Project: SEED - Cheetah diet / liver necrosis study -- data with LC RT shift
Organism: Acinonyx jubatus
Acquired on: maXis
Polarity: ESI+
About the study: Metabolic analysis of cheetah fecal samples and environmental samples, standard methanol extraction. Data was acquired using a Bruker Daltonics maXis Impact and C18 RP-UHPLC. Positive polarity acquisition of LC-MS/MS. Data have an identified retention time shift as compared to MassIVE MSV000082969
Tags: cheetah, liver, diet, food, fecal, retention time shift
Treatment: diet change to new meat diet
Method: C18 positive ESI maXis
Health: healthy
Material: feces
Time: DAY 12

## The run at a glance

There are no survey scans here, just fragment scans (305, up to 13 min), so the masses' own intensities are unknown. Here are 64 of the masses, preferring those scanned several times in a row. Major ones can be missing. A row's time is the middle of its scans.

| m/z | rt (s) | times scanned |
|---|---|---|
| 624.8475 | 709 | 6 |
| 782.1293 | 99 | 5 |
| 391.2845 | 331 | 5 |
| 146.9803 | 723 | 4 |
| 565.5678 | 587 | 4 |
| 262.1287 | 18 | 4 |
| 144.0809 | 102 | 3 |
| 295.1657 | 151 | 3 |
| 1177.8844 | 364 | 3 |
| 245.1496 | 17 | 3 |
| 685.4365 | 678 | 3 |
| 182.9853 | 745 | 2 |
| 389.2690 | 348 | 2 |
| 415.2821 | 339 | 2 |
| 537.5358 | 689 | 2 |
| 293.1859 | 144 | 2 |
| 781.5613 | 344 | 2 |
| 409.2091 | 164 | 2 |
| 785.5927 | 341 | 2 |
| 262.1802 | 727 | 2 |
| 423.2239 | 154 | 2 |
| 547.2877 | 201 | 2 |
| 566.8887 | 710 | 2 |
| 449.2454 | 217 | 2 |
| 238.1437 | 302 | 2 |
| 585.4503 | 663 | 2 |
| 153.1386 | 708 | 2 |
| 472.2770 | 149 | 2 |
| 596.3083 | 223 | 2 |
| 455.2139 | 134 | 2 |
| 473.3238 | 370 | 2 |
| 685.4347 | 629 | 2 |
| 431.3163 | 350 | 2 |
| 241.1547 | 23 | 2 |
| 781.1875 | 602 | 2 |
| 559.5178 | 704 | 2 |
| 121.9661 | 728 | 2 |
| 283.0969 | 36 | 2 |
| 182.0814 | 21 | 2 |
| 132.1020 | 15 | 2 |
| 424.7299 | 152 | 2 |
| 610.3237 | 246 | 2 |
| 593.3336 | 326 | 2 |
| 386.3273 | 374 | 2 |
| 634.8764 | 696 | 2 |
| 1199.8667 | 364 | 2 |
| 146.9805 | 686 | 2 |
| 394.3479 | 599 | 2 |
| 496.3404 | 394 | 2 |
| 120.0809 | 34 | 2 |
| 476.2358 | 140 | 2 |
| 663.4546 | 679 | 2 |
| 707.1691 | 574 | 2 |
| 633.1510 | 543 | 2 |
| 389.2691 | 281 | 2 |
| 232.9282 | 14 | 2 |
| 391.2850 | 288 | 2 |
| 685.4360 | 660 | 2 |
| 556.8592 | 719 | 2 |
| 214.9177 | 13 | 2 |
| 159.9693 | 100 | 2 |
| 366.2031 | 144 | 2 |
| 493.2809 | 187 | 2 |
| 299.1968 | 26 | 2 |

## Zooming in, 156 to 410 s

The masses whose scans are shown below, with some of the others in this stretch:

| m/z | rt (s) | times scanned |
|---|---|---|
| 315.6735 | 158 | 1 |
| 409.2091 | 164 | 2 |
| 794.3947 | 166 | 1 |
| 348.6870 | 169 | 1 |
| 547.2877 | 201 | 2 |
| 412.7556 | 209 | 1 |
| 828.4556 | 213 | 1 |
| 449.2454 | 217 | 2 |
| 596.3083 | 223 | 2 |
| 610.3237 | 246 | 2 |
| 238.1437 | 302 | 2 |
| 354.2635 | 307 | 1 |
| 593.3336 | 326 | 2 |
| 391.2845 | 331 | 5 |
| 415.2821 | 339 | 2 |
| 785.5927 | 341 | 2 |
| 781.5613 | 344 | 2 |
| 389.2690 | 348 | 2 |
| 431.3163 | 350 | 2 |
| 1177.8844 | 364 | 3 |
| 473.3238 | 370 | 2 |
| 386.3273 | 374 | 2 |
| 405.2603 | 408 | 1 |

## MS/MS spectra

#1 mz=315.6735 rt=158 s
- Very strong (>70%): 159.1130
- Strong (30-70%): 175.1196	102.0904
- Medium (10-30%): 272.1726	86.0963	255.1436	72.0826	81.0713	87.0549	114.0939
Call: Small ions: 87.0549 C3H7N2O+, 86.0963 C5H12N+. Commonly read as 86.0963 (leucine or isoleucine immonium), though other structures fit. No confident formula. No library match.

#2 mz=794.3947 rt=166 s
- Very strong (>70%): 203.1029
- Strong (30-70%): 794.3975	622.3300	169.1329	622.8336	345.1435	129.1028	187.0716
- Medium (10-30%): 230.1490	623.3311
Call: Small ions: 129.1028 C6H13N2O+. No confident formula. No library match.

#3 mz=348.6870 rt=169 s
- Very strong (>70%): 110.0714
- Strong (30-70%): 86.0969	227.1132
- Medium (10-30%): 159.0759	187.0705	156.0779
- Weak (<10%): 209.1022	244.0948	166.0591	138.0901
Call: Small ions: 110.0714 C5H8N3+, 86.0969 C5H12N+. Commonly read as 110.0714 (histidine immonium), 86.0969 (leucine or isoleucine immonium), though other structures fit. No confident formula. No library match.

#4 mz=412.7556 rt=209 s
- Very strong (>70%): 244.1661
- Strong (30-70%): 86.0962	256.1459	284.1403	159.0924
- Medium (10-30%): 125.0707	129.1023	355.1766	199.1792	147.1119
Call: Small ions: 159.0924 C10H11N2+, 129.1023 C6H13N2O+, 125.0707 C6H9N2O+, 86.0962 C5H12N+. Commonly read as 159.0924 (tryptophan immonium), 86.0962 (leucine or isoleucine immonium), though other structures fit. No confident formula. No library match.

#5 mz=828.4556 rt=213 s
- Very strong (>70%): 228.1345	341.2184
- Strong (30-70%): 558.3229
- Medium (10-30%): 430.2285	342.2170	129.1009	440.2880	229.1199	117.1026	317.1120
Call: Small ions: 117.1026 C5H13N2O+. No confident formula. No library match.

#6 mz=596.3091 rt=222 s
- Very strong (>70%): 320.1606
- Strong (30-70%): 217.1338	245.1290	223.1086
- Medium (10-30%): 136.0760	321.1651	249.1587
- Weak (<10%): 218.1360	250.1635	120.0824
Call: Ion C31H42N5O7+, likely [M+H]+ of C31H41N5O7; structure open. Likely class: Polypeptides. A better scan would help confirm this.
Chance of each structure for C31H41N5O7 [M+H]+:
  CCC(C)C(NC(=O)C(N)Cc1ccc(O)cc1)C(=O)N1CCCC1C(=O)NC(Cc1ccccc1)C(=O)NCC(=O)O (in silico) 0.13
  other 0.87
Assigned peaks:
  m/z 136.0760 C8H10NO+
  m/z 217.1338 C13H17N2O+
  m/z 223.1086 C11H15N2O3+
  m/z 245.1290 C14H17N2O2+
  m/z 249.1587 C12H19N5O+•
  m/z 320.1606 C16H22N3O4+

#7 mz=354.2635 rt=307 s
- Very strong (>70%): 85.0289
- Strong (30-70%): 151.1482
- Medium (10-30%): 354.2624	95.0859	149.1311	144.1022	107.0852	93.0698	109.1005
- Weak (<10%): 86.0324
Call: Ion C20H36NO4+, likely [M+H]+ of C20H35NO4; structure open. Likely class: Fatty Acyls.
Assigned peaks:
  m/z 85.0289 C4H5O2+
  m/z 93.0698 C7H9+
  m/z 95.0859 C7H11+
  m/z 107.0852 C8H11+
  m/z 109.1005 C8H13+
  m/z 144.1022 C7H14NO2+
  m/z 151.1482 C11H19+
  m/z 354.2624 precursor

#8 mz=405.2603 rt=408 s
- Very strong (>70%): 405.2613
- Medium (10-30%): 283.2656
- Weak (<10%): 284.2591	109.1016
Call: Best ion formula, uncertain: C22H38NaO5+. A better scan would help confirm this.

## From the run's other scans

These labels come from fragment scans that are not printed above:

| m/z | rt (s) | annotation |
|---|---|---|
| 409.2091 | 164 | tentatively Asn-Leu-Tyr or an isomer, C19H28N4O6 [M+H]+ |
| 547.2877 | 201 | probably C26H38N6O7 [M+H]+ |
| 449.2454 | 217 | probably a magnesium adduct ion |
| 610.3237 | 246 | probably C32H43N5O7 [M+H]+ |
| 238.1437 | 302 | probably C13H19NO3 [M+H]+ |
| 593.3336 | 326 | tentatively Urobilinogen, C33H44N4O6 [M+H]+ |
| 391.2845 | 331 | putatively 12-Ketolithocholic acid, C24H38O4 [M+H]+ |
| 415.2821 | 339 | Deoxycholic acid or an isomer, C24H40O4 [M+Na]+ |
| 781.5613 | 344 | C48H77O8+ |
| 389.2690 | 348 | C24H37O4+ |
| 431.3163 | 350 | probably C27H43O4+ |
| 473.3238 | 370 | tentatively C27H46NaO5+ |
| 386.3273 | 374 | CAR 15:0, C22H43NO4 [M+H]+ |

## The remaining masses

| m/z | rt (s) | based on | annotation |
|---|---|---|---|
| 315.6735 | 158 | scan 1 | unassigned |
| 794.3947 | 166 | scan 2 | unassigned |
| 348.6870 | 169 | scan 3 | unassigned |
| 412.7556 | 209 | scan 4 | unassigned |
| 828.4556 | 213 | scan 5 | unassigned |
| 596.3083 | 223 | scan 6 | probably C31H41N5O7 [M+H]+ |
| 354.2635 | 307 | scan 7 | probably C20H35NO4 [M+H]+ |
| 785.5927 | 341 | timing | probably [2M+H]+ of the molecule that gives 415.2821 (Deoxycholic acid or an isomer) |
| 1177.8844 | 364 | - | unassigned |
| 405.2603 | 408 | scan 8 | tentatively C22H38NaO5+ |

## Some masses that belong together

- At 339 s, 2 masses probably come from one molecule, Deoxycholic acid or an isomer (C24H40O4): 415.2821 [M+Na]+ and 785.5927 [2M+H]+.